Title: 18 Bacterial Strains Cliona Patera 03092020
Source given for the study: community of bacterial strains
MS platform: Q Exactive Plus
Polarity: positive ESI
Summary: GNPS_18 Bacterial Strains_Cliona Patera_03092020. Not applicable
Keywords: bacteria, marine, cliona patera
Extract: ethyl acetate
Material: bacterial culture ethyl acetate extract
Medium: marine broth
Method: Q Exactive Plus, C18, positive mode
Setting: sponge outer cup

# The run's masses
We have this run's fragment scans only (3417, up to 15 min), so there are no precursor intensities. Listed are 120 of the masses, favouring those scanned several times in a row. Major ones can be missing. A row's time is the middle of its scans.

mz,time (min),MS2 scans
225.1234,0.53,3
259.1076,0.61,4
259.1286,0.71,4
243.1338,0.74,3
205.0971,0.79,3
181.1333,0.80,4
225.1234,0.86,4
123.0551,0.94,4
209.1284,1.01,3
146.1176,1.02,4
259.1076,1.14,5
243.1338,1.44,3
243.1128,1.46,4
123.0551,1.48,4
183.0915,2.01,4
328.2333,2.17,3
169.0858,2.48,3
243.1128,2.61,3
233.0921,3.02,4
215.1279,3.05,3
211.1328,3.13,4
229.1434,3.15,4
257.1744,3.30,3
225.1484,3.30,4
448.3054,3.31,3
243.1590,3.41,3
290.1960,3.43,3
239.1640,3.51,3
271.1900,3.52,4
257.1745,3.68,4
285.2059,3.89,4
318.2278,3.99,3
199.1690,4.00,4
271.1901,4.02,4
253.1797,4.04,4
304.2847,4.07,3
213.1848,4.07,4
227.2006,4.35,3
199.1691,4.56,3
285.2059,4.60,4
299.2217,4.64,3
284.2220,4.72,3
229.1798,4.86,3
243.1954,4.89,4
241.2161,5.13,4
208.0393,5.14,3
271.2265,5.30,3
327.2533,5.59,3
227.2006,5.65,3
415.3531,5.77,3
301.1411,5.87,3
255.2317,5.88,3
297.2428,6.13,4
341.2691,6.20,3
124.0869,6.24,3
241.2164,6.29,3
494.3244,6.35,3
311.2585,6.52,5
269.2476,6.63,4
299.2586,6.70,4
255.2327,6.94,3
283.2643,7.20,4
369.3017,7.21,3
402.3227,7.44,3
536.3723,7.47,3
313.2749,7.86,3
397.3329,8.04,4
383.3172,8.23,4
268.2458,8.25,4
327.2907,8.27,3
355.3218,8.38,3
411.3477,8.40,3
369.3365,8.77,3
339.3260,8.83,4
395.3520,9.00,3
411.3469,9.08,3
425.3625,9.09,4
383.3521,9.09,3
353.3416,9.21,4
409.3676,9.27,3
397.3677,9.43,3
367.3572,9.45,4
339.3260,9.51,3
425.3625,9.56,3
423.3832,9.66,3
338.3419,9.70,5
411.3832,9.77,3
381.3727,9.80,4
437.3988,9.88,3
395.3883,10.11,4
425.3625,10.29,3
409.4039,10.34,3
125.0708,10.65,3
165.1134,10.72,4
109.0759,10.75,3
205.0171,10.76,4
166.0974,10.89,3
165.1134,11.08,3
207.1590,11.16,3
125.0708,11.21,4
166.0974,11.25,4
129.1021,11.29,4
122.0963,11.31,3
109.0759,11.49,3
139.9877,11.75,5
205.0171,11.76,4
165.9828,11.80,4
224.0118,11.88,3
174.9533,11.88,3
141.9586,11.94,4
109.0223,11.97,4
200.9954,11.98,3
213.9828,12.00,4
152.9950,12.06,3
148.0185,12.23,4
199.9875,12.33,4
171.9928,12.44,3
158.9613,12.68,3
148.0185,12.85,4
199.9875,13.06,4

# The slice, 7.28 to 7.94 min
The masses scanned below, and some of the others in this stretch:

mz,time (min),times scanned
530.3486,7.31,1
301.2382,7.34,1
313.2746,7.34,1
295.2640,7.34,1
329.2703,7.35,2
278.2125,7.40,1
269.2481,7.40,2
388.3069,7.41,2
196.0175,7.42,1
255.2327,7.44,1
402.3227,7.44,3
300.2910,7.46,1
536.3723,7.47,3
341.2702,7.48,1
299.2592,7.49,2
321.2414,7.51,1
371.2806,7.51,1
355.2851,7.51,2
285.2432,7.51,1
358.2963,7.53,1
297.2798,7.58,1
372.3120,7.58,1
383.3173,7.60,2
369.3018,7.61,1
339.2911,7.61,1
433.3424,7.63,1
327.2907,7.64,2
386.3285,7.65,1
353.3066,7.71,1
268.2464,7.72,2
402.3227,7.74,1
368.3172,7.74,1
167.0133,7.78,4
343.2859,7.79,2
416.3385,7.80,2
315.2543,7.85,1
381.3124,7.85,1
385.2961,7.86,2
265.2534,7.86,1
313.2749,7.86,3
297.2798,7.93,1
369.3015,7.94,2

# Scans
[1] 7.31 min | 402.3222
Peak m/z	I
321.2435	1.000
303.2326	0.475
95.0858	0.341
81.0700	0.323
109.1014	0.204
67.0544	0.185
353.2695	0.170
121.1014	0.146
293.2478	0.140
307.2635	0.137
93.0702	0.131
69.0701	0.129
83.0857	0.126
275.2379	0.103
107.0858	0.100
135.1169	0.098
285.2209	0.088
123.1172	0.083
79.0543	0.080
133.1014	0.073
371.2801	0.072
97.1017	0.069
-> Ion C22H44NO5+, likely [M+NH4]+ of C22H40O5; structure open.
Peak assignments:
  m/z 371.2801 C21H39O5+
  m/z 353.2695 C21H37O4+
  m/z 321.2435 C20H33O3+
  m/z 307.2635 C20H35O2+
  m/z 303.2326 C20H31O2+
  m/z 293.2478 C19H33O2+
  m/z 285.2209 C20H29O+
  m/z 275.2379 C19H31O+
  m/z 135.1169 C10H15+
  m/z 133.1014 C10H13+
  m/z 123.1172 C9H15+
  m/z 121.1014 C9H13+
  m/z 109.1014 C8H13+
  m/z 107.0858 C8H11+
  m/z 97.1017 C7H13+
  m/z 95.0858 C7H11+
  m/z 93.0702 C7H9+
  m/z 83.0857 C6H11+
  m/z 81.0700 C6H9+
  m/z 79.0543 C6H7+
  m/z 69.0701 C5H9+
  m/z 67.0544 C5H7+

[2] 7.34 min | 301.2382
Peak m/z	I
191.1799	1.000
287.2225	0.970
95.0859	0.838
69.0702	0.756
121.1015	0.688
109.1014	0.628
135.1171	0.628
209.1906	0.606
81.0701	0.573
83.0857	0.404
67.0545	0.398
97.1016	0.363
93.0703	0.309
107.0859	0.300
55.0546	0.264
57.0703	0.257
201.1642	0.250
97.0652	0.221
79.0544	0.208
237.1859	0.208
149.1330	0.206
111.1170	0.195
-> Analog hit: MG 16:1 | [M+H]+ | delta -28.0313 | -C2H4. So [M+H]+ of C17H32O4. Likely change: C2H4 fewer (chain two carbons shorter). The link is tentative.
Peak assignments:
  m/z 209.1906 C14H25O+
  m/z 191.1799 C14H23+
  m/z 149.1330 C11H17+
  m/z 135.1171 C10H15+
  m/z 121.1015 C9H13+
  m/z 111.1170 C8H15+
  m/z 109.1014 C8H13+
  m/z 107.0859 C8H11+
  m/z 97.1016 C7H13+
  m/z 97.0652 C6H9O+
  m/z 95.0859 C7H11+
  m/z 93.0703 C7H9+
  m/z 83.0857 C6H11+
  m/z 81.0701 C6H9+
  m/z 79.0544 C6H7+
  m/z 69.0702 C5H9+
  m/z 67.0545 C5H7+
  m/z 57.0703 C4H9+
  m/z 55.0546 C4H7+

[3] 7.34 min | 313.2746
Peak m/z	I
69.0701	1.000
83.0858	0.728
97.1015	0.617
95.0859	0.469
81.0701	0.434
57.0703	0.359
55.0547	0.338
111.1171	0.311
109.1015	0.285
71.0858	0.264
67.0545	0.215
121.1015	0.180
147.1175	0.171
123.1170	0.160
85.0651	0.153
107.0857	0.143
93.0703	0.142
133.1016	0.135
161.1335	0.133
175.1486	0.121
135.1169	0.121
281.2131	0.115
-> The ion is C19H37O3+.
Peak assignments:
  m/z 161.1335 C12H17+
  m/z 147.1175 C11H15+
  m/z 135.1169 C10H15+
  m/z 133.1016 C10H13+
  m/z 123.1170 C9H15+
  m/z 121.1015 C9H13+
  m/z 111.1171 C8H15+
  m/z 109.1015 C8H13+
  m/z 107.0857 C8H11+
  m/z 97.1015 C7H13+
  m/z 95.0859 C7H11+
  m/z 93.0703 C7H9+
  m/z 85.0651 C5H9O+
  m/z 83.0858 C6H11+
  m/z 81.0701 C6H9+
  m/z 71.0858 C5H11+
  m/z 69.0701 C5H9+
  m/z 67.0545 C5H7+
  m/z 57.0703 C4H9+
  m/z 55.0547 C4H7+

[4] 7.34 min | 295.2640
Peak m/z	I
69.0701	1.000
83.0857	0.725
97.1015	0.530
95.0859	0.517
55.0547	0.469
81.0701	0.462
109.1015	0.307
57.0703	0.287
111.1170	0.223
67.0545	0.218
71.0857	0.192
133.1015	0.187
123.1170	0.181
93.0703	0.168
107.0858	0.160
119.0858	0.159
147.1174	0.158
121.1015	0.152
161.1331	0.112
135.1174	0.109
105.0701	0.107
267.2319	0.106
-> The ion is C19H35O2+. Likely class: Fatty Acyls.
Peak assignments:
  m/z 267.2319 C17H31O2+
  m/z 161.1331 C12H17+
  m/z 147.1174 C11H15+
  m/z 135.1174 C10H15+
  m/z 133.1015 C10H13+
  m/z 123.1170 C9H15+
  m/z 121.1015 C9H13+
  m/z 119.0858 C9H11+
  m/z 111.1170 C8H15+
  m/z 109.1015 C8H13+
  m/z 107.0858 C8H11+
  m/z 105.0701 C8H9+
  m/z 97.1015 C7H13+
  m/z 95.0859 C7H11+
  m/z 93.0703 C7H9+
  m/z 83.0857 C6H11+
  m/z 81.0701 C6H9+
  m/z 71.0857 C5H11+
  m/z 69.0701 C5H9+
  m/z 67.0545 C5H7+
  m/z 57.0703 C4H9+
  m/z 55.0547 C4H7+

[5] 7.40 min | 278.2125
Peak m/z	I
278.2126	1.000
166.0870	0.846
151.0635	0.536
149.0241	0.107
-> 2-Ethylhexyl 4-(dimethylamino)benzoate, C17H27NO2, [M+H]+, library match (level 2). SMILES CCCCC(CC)COC(=O)c1ccc(N(C)C)cc1 The isomer Terbucarb (CNC(=O)Oc1c(C(C)(C)C)cc(C)cc1C(C)(C)C) fits about as well.
Peak assignments:
  m/z 278.2126 precursor
  m/z 166.0870 C9H12NO2+
  m/z 151.0635 C8H9NO2+•

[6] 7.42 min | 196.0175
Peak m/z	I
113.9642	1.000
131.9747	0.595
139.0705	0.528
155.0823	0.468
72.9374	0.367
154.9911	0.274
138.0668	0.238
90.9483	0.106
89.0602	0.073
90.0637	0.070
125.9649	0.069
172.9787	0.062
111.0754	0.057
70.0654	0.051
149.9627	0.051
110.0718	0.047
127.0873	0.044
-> Probably not a sample metabolite as such: iron adduct ion, FeC6H10N3O+.

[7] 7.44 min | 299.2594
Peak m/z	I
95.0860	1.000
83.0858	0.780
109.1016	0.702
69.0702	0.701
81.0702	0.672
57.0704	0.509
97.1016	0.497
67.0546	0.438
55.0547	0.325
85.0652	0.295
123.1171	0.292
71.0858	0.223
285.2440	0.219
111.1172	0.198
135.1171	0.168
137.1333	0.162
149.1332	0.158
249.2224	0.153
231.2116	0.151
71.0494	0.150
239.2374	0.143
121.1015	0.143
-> The ion is C18H35O3+.
Peak assignments:
  m/z 285.2440 C17H33O3+
  m/z 249.2224 C17H29O+
  m/z 239.2374 C16H31O+
  m/z 231.2116 C17H27+
  m/z 149.1332 C11H17+
  m/z 137.1333 C10H17+
  m/z 135.1171 C10H15+
  m/z 123.1171 C9H15+
  m/z 121.1015 C9H13+
  m/z 111.1172 C8H15+
  m/z 109.1016 C8H13+
  m/z 97.1016 C7H13+
  m/z 95.0860 C7H11+
  m/z 85.0652 C5H9O+
  m/z 83.0858 C6H11+
  m/z 81.0702 C6H9+
  m/z 71.0858 C5H11+
  m/z 71.0494 C4H7O+
  m/z 69.0702 C5H9+
  m/z 67.0546 C5H7+
  m/z 57.0704 C4H9+
  m/z 55.0547 C4H7+

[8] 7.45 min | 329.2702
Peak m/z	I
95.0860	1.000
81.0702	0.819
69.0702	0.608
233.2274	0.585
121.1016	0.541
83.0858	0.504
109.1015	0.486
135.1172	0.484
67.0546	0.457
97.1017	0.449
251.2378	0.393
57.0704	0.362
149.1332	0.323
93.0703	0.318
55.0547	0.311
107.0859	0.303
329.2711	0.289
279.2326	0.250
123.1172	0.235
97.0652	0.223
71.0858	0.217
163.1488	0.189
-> Ion C19H37O4+, likely [M+H]+ of C19H36O4; structure open.
Peak assignments:
  m/z 329.2711 precursor
  m/z 279.2326 C18H31O2+
  m/z 251.2378 C17H31O+
  m/z 233.2274 C17H29+
  m/z 163.1488 C12H19+
  m/z 149.1332 C11H17+
  m/z 135.1172 C10H15+
  m/z 123.1172 C9H15+
  m/z 121.1016 C9H13+
  m/z 109.1015 C8H13+
  m/z 107.0859 C8H11+
  m/z 97.1017 C7H13+
  m/z 97.0652 C6H9O+
  m/z 95.0860 C7H11+
  m/z 93.0703 C7H9+
  m/z 83.0858 C6H11+
  m/z 81.0702 C6H9+
  m/z 71.0858 C5H11+
  m/z 69.0702 C5H9+
  m/z 67.0546 C5H7+
  m/z 57.0704 C4H9+
  m/z 55.0547 C4H7+

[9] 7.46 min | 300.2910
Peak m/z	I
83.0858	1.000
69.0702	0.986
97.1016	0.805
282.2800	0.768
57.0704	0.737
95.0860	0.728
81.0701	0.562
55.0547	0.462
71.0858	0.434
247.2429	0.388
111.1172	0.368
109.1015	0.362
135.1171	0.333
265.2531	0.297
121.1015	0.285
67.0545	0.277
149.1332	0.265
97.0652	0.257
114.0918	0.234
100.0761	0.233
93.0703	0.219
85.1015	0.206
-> The ion is C18H38NO2+.
Peak assignments:
  m/z 282.2800 C18H36NO+
  m/z 265.2531 C18H33O+
  m/z 247.2429 C18H31+
  m/z 149.1332 C11H17+
  m/z 135.1171 C10H15+
  m/z 121.1015 C9H13+
  m/z 114.0918 C6H12NO+
  m/z 111.1172 C8H15+
  m/z 109.1015 C8H13+
  m/z 100.0761 C5H10NO+
  m/z 97.1016 C7H13+
  m/z 97.0652 C6H9O+
  m/z 95.0860 C7H11+
  m/z 93.0703 C7H9+
  m/z 85.1015 C6H13+
  m/z 83.0858 C6H11+
  m/z 81.0701 C6H9+
  m/z 71.0858 C5H11+
  m/z 69.0702 C5H9+
  m/z 67.0545 C5H7+
  m/z 57.0704 C4H9+
  m/z 55.0547 C4H7+

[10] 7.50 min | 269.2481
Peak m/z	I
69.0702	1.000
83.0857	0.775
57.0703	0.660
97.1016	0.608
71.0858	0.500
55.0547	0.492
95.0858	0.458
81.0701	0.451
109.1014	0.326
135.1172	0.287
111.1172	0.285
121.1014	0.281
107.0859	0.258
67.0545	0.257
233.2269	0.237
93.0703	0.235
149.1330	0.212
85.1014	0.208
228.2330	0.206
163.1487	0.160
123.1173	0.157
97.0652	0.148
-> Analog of FA 14:1; mass difference +42.0470, +C3H6. So [M+H]+ of C17H32O2. Likely change: C3H6 more (longer chain).
Peak assignments:
  m/z 233.2269 C17H29+
  m/z 135.1172 C10H15+
  m/z 123.1173 C9H15+
  m/z 121.1014 C9H13+
  m/z 111.1172 C8H15+
  m/z 109.1014 C8H13+
  m/z 107.0859 C8H11+
  m/z 97.1016 C7H13+
  m/z 97.0652 C6H9O+
  m/z 95.0858 C7H11+
  m/z 93.0703 C7H9+
  m/z 85.1014 C6H13+
  m/z 83.0857 C6H11+
  m/z 81.0701 C6H9+
  m/z 71.0858 C5H11+
  m/z 69.0702 C5H9+
  m/z 67.0545 C5H7+
  m/z 57.0703 C4H9+
  m/z 55.0547 C4H7+

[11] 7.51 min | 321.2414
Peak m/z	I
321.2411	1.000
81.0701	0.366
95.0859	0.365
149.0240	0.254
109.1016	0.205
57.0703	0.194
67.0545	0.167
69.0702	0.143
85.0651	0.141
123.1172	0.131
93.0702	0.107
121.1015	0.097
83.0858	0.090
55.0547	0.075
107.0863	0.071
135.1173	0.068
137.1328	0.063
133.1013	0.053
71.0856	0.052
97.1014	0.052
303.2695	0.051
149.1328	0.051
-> The ion is C20H33O3+.
Peak assignments:
  m/z 321.2411 precursor
  m/z 149.1328 C11H17+
  m/z 137.1328 C10H17+
  m/z 135.1173 C10H15+
  m/z 133.1013 C10H13+
  m/z 123.1172 C9H15+
  m/z 121.1015 C9H13+
  m/z 109.1016 C8H13+
  m/z 107.0863 C8H11+
  m/z 97.1014 C7H13+
  m/z 95.0859 C7H11+
  m/z 93.0702 C7H9+
  m/z 85.0651 C5H9O+
  m/z 83.0858 C6H11+
  m/z 81.0701 C6H9+
  m/z 71.0856 C5H11+
  m/z 69.0702 C5H9+
  m/z 67.0545 C5H7+
  m/z 57.0703 C4H9+
  m/z 55.0547 C4H7+

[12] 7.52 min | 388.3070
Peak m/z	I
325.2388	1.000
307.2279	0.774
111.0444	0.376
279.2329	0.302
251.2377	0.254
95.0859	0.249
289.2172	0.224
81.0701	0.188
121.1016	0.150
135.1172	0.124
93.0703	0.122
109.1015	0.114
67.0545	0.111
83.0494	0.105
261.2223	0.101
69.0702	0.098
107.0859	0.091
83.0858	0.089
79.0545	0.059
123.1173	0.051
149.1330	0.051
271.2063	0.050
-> Ion C21H42NO5+, likely [M+NH4]+ of C21H38O5; structure open.
Peak assignments:
  m/z 325.2388 C19H33O4+
  m/z 307.2279 C19H31O3+
  m/z 289.2172 C19H29O2+
  m/z 279.2329 C18H31O2+
  m/z 271.2063 C19H27O+
  m/z 261.2223 C18H29O+
  m/z 251.2377 C17H31O+
  m/z 149.1330 C11H17+
  m/z 135.1172 C10H15+
  m/z 123.1173 C9H15+
  m/z 121.1016 C9H13+
  m/z 111.0444 C6H7O2+
  m/z 109.1015 C8H13+
  m/z 107.0859 C8H11+
  m/z 95.0859 C7H11+
  m/z 93.0703 C7H9+
  m/z 83.0858 C6H11+
  m/z 83.0494 C5H7O+
  m/z 81.0701 C6H9+
  m/z 79.0545 C6H7+
  m/z 69.0702 C5H9+
  m/z 67.0545 C5H7+

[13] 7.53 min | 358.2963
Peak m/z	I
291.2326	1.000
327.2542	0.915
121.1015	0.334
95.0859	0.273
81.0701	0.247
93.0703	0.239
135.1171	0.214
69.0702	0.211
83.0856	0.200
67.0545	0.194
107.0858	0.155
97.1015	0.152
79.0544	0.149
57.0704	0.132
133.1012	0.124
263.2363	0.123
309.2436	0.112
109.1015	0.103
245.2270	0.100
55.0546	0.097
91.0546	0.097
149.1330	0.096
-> The ion is C20H40NO4+.
Peak assignments:
  m/z 327.2542 C19H35O4+
  m/z 309.2436 C19H33O3+
  m/z 291.2326 C19H31O2+
  m/z 263.2363 C18H31O+
  m/z 245.2270 C18H29+
  m/z 149.1330 C11H17+
  m/z 135.1171 C10H15+
  m/z 133.1012 C10H13+
  m/z 121.1015 C9H13+
  m/z 109.1015 C8H13+
  m/z 107.0858 C8H11+
  m/z 97.1015 C7H13+
  m/z 95.0859 C7H11+
  m/z 93.0703 C7H9+
  m/z 91.0546 C7H7+
  m/z 83.0856 C6H11+
  m/z 81.0701 C6H9+
  m/z 79.0544 C6H7+
  m/z 69.0702 C5H9+
  m/z 67.0545 C5H7+
  m/z 57.0704 C4H9+
  m/z 55.0546 C4H7+

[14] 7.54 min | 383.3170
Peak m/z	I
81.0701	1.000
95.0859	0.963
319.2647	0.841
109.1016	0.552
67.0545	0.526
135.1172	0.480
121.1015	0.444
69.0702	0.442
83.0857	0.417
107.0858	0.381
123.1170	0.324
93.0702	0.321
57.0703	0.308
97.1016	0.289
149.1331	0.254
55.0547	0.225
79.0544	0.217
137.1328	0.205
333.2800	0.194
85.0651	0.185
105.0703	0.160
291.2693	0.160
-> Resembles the [M+H]+ spectrum of FA 22:1 (m/z 339.3258); the precursor differs by +CO2. Ion C23H43O4+, neutral C23H42O4. Reads as a carboxyl group added. Treat the relationship as a lead only.
Peak assignments:
  m/z 149.1331 C11H17+
  m/z 137.1328 C10H17+
  m/z 135.1172 C10H15+
  m/z 123.1170 C9H15+
  m/z 121.1015 C9H13+
  m/z 109.1016 C8H13+
  m/z 107.0858 C8H11+
  m/z 97.1016 C7H13+
  m/z 95.0859 C7H11+
  m/z 93.0702 C7H9+
  m/z 85.0651 C5H9O+
  m/z 83.0857 C6H11+
  m/z 81.0701 C6H9+
  m/z 79.0544 C6H7+
  m/z 69.0702 C5H9+
  m/z 67.0545 C5H7+
  m/z 57.0703 C4H9+
  m/z 55.0547 C4H7+

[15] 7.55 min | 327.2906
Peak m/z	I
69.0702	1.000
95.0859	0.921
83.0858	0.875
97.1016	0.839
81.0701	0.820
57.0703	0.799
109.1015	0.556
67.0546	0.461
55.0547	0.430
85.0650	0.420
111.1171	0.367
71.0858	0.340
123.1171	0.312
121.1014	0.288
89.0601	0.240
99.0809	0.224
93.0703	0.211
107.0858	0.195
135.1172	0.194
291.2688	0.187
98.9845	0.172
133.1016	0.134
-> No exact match. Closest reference: FA 18:1 ([M+H]+ 283.2632), shifted by +44.0262 (+C2H4O). That gives C20H38O3 ([M+H]+). The link is tentative.
Peak assignments:
  m/z 291.2688 C20H35O+
  m/z 135.1172 C10H15+
  m/z 133.1016 C10H13+
  m/z 123.1171 C9H15+
  m/z 121.1014 C9H13+
  m/z 111.1171 C8H15+
  m/z 109.1015 C8H13+
  m/z 107.0858 C8H11+
  m/z 99.0809 C6H11O+
  m/z 97.1016 C7H13+
  m/z 95.0859 C7H11+
  m/z 93.0703 C7H9+
  m/z 85.0650 C5H9O+
  m/z 83.0858 C6H11+
  m/z 81.0701 C6H9+
  m/z 71.0858 C5H11+
  m/z 69.0702 C5H9+
  m/z 67.0546 C5H7+
  m/z 57.0703 C4H9+
  m/z 55.0547 C4H7+

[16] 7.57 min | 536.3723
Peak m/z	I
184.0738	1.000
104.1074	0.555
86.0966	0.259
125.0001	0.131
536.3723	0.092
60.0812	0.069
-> lysophosphatidylcholine; LPC 19:1; C27H54NO7P; [M+H]+.
Peak assignments:
  m/z 536.3723 precursor
  m/z 184.0738 C5H15NO4P+
  m/z 125.0001 C2H6O4P+
  m/z 104.1074 C5H14NO+
  m/z 86.0966 C5H12N+
  m/z 60.0812 C3H10N+

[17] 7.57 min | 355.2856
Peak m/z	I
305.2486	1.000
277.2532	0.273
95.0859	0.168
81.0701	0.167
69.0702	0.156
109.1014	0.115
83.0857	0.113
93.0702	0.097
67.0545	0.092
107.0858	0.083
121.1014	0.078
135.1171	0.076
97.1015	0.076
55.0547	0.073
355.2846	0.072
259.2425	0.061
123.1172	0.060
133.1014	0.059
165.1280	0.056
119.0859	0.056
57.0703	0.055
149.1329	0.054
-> Ion C21H39O4+, likely [M+H]+ of C21H38O4; structure open.
Peak assignments:
  m/z 355.2846 precursor
  m/z 305.2486 C20H33O2+
  m/z 277.2532 C19H33O+
  m/z 259.2425 C19H31+
  m/z 165.1280 C11H17O+
  m/z 149.1329 C11H17+
  m/z 135.1171 C10H15+
  m/z 133.1014 C10H13+
  m/z 123.1172 C9H15+
  m/z 121.1014 C9H13+
  m/z 119.0859 C9H11+
  m/z 109.1014 C8H13+
  m/z 107.0858 C8H11+
  m/z 97.1015 C7H13+
  m/z 95.0859 C7H11+
  m/z 93.0702 C7H9+
  m/z 83.0857 C6H11+
  m/z 81.0701 C6H9+
  m/z 69.0702 C5H9+
  m/z 67.0545 C5H7+
  m/z 57.0703 C4H9+
  m/z 55.0547 C4H7+

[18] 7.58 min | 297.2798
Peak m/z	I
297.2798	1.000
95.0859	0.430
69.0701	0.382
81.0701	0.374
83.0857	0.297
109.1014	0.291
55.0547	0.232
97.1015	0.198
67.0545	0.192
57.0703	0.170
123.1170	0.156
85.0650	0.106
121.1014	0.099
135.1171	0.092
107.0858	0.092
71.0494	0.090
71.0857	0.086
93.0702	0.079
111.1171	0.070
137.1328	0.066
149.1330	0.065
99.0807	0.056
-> A weak lead: FA 18:1 methyl ester, C19H36O2, [M+H]+.
Peak assignments:
  m/z 297.2798 precursor
  m/z 149.1330 C11H17+
  m/z 137.1328 C10H17+
  m/z 135.1171 C10H15+
  m/z 123.1170 C9H15+
  m/z 121.1014 C9H13+
  m/z 111.1171 C8H15+
  m/z 109.1014 C8H13+
  m/z 107.0858 C8H11+
  m/z 99.0807 C6H11O+
  m/z 97.1015 C7H13+
  m/z 95.0859 C7H11+
  m/z 93.0702 C7H9+
  m/z 85.0650 C5H9O+
  m/z 83.0857 C6H11+
  m/z 81.0701 C6H9+
  m/z 71.0857 C5H11+
  m/z 71.0494 C4H7O+
  m/z 69.0701 C5H9+
  m/z 67.0545 C5H7+
  m/z 57.0703 C4H9+
  m/z 55.0547 C4H7+

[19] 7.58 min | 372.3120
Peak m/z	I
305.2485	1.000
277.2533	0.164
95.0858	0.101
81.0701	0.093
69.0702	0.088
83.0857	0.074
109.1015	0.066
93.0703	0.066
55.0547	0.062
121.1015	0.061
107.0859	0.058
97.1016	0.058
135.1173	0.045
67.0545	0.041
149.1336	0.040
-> Appears at about the same time as scan 17, and the two masses fit one molecule, C21H38O4, as [M+H]+ there and [M+NH4]+ here. The ion is then C21H42NO4+.
Peak assignments:
  m/z 305.2485 C20H33O2+
  m/z 277.2533 C19H33O+
  m/z 135.1173 C10H15+
  m/z 121.1015 C9H13+
  m/z 109.1015 C8H13+
  m/z 107.0859 C8H11+
  m/z 97.1016 C7H13+
  m/z 95.0858 C7H11+
  m/z 93.0703 C7H9+
  m/z 83.0857 C6H11+
  m/z 81.0701 C6H9+
  m/z 69.0702 C5H9+
  m/z 67.0545 C5H7+
  m/z 55.0547 C4H7+

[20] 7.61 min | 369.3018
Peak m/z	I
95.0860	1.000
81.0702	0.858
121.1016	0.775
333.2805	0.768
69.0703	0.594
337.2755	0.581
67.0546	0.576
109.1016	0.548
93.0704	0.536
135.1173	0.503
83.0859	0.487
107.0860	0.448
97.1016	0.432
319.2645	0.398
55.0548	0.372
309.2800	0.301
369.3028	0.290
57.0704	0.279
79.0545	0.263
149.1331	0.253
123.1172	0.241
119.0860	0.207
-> The ion is C22H41O4+.
Peak assignments:
  m/z 369.3028 precursor
  m/z 337.2755 C21H37O3+
  m/z 333.2805 C22H37O2+
  m/z 319.2645 C21H35O2+
  m/z 309.2800 C20H37O2+
  m/z 149.1331 C11H17+
  m/z 135.1173 C10H15+
  m/z 123.1172 C9H15+
  m/z 121.1016 C9H13+
  m/z 119.0860 C9H11+
  m/z 109.1016 C8H13+
  m/z 107.0860 C8H11+
  m/z 97.1016 C7H13+
  m/z 95.0860 C7H11+
  m/z 93.0704 C7H9+
  m/z 83.0859 C6H11+
  m/z 81.0702 C6H9+
  m/z 79.0545 C6H7+
  m/z 69.0703 C5H9+
  m/z 67.0546 C5H7+
  m/z 57.0704 C4H9+
  m/z 55.0548 C4H7+

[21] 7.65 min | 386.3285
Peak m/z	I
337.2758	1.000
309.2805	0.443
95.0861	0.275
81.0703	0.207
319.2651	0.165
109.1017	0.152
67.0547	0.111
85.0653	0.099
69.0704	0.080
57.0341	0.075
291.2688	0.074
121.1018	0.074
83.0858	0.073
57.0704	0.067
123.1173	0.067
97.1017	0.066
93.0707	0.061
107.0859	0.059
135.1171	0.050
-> Ion C22H44NO4+, likely [M+NH4]+ of C22H40O4; structure open.
Peak assignments:
  m/z 337.2758 C21H37O3+
  m/z 319.2651 C21H35O2+
  m/z 309.2805 C20H37O2+
  m/z 291.2688 C20H35O+
  m/z 135.1171 C10H15+
  m/z 123.1173 C9H15+
  m/z 121.1018 C9H13+
  m/z 109.1017 C8H13+
  m/z 107.0859 C8H11+
  m/z 97.1017 C7H13+
  m/z 95.0861 C7H11+
  m/z 93.0707 C7H9+
  m/z 85.0653 C5H9O+
  m/z 83.0858 C6H11+
  m/z 81.0703 C6H9+
  m/z 69.0704 C5H9+
  m/z 67.0547 C5H7+
  m/z 57.0704 C4H9+
  m/z 57.0341 C3H5O+

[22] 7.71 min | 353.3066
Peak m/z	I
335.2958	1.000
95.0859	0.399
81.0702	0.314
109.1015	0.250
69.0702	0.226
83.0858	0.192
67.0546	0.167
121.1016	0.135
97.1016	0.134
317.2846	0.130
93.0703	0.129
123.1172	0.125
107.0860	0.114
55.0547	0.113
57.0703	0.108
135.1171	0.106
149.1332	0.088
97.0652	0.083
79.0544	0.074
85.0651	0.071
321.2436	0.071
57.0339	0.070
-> The ion is C22H41O3+.
Peak assignments:
  m/z 335.2958 C22H39O2+
  m/z 317.2846 C22H37O+
  m/z 149.1332 C11H17+
  m/z 135.1171 C10H15+
  m/z 123.1172 C9H15+
  m/z 121.1016 C9H13+
  m/z 109.1015 C8H13+
  m/z 107.0860 C8H11+
  m/z 97.1016 C7H13+
  m/z 97.0652 C6H9O+
  m/z 95.0859 C7H11+
  m/z 93.0703 C7H9+
  m/z 85.0651 C5H9O+
  m/z 83.0858 C6H11+
  m/z 81.0702 C6H9+
  m/z 79.0544 C6H7+
  m/z 69.0702 C5H9+
  m/z 67.0546 C5H7+
  m/z 57.0703 C4H9+
  m/z 57.0339 C3H5O+
  m/z 55.0547 C4H7+

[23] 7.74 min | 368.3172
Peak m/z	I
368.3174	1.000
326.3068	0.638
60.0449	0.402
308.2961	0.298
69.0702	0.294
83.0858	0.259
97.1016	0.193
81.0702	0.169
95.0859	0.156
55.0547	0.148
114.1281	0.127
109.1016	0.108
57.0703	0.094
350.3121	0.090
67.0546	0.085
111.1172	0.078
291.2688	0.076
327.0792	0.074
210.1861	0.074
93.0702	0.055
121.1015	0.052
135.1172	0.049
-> Ion formula probably C22H42NO3+.
Peak assignments:
  m/z 368.3174 precursor
  m/z 326.3068 C20H40NO2+
  m/z 308.2961 C20H38NO+
  m/z 291.2688 C20H35O+
  m/z 210.1861 C13H24NO+
  m/z 135.1172 C10H15+
  m/z 121.1015 C9H13+
  m/z 114.1281 C7H16N+
  m/z 111.1172 C8H15+
  m/z 109.1016 C8H13+
  m/z 97.1016 C7H13+
  m/z 95.0859 C7H11+
  m/z 93.0702 C7H9+
  m/z 83.0858 C6H11+
  m/z 81.0702 C6H9+
  m/z 69.0702 C5H9+
  m/z 67.0546 C5H7+
  m/z 60.0449 C2H6NO+
  m/z 57.0703 C4H9+
  m/z 55.0547 C4H7+

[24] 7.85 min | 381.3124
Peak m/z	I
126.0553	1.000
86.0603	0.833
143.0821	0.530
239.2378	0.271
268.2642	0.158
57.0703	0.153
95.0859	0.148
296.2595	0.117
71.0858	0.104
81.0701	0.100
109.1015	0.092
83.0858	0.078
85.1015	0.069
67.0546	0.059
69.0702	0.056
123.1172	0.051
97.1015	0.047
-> By mass alone: 126.0553 C6H8NO2+, 123.1172 C9H15+, 109.1015 C8H13+, 95.0859 C7H11+, 86.0603 C4H8NO+, 85.1015 C6H13+, 83.0858 C6H11+, 81.0701 C6H9+, 71.0858 C5H11+, 69.0702 C5H9+, 67.0546 C5H7+, 57.0703 C4H9+. Tentative formulas, best first: C22H41N2O3+ 0.47.

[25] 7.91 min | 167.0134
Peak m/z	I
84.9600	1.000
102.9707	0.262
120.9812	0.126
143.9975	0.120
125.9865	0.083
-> Likely inorganic or metal-containing ion.

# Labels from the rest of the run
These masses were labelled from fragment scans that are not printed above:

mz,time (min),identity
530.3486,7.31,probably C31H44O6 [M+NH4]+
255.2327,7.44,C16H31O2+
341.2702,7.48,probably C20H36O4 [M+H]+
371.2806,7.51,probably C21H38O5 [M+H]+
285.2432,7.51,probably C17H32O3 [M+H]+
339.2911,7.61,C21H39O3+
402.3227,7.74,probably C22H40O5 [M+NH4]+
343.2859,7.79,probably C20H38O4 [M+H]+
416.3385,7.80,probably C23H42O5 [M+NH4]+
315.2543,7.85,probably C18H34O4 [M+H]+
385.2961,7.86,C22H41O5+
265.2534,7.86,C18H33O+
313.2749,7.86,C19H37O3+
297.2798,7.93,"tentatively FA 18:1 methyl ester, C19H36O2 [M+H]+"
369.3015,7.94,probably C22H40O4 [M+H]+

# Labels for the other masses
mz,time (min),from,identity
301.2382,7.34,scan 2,probably C17H32O4 [M+H]+
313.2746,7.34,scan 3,C19H37O3+
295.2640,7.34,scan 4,C19H35O2+
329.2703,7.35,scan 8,probably C19H36O4 [M+H]+
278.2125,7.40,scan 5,"putatively 2-Ethylhexyl 4-(dimethylamino)benzoate or an isomer, C17H27NO2 [M+H]+"
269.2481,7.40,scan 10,probably C17H32O2 [M+H]+
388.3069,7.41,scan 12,probably C21H38O5 [M+NH4]+
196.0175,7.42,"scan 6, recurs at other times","probably an iron adduct ion (perhaps background, or a peak's tail)"
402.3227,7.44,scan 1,probably C22H40O5 [M+NH4]+
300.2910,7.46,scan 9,C18H38NO2+
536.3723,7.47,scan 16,"LPC 19:1, C27H54NO7P [M+H]+"
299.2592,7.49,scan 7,C18H35O3+
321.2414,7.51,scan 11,C20H33O3+
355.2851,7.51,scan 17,probably C21H38O4 [M+H]+
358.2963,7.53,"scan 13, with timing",probably [M+NH4]+ of the molecule that gives 341.2702 (C20H36O4)
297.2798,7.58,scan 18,"tentatively FA 18:1 methyl ester, C19H36O2 [M+H]+"
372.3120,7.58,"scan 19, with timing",probably [M+NH4]+ of the molecule that gives 355.2851 (C21H38O4)
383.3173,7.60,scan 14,probably C23H42O4 [M+H]+
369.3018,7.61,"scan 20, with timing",probably [M+H]+ of the molecule that gives 386.3285 (C22H40O4)
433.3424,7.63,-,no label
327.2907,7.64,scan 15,probably C20H38O3 [M+H]+
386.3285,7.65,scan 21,probably C22H40O4 [M+NH4]+
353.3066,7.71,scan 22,C22H41O3+
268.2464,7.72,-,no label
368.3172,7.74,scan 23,tentatively C22H42NO3+
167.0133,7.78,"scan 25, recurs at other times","probably an inorganic or metal-containing ion (perhaps background, or a peak's tail)"
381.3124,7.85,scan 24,no label

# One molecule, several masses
- At 7.48 min, 2 masses probably come from one molecule, C20H36O4: 341.2702 [M+H]+ and 358.2963 [M+NH4]+.
- At 7.51 min, 2 masses probably come from one molecule, C21H38O4: 355.2851 [M+H]+ and 372.3120 [M+NH4]+.
- At 7.65 min, 2 masses probably come from one molecule, C22H40O4: 386.3285 [M+NH4]+ and 369.3018 [M+H]+.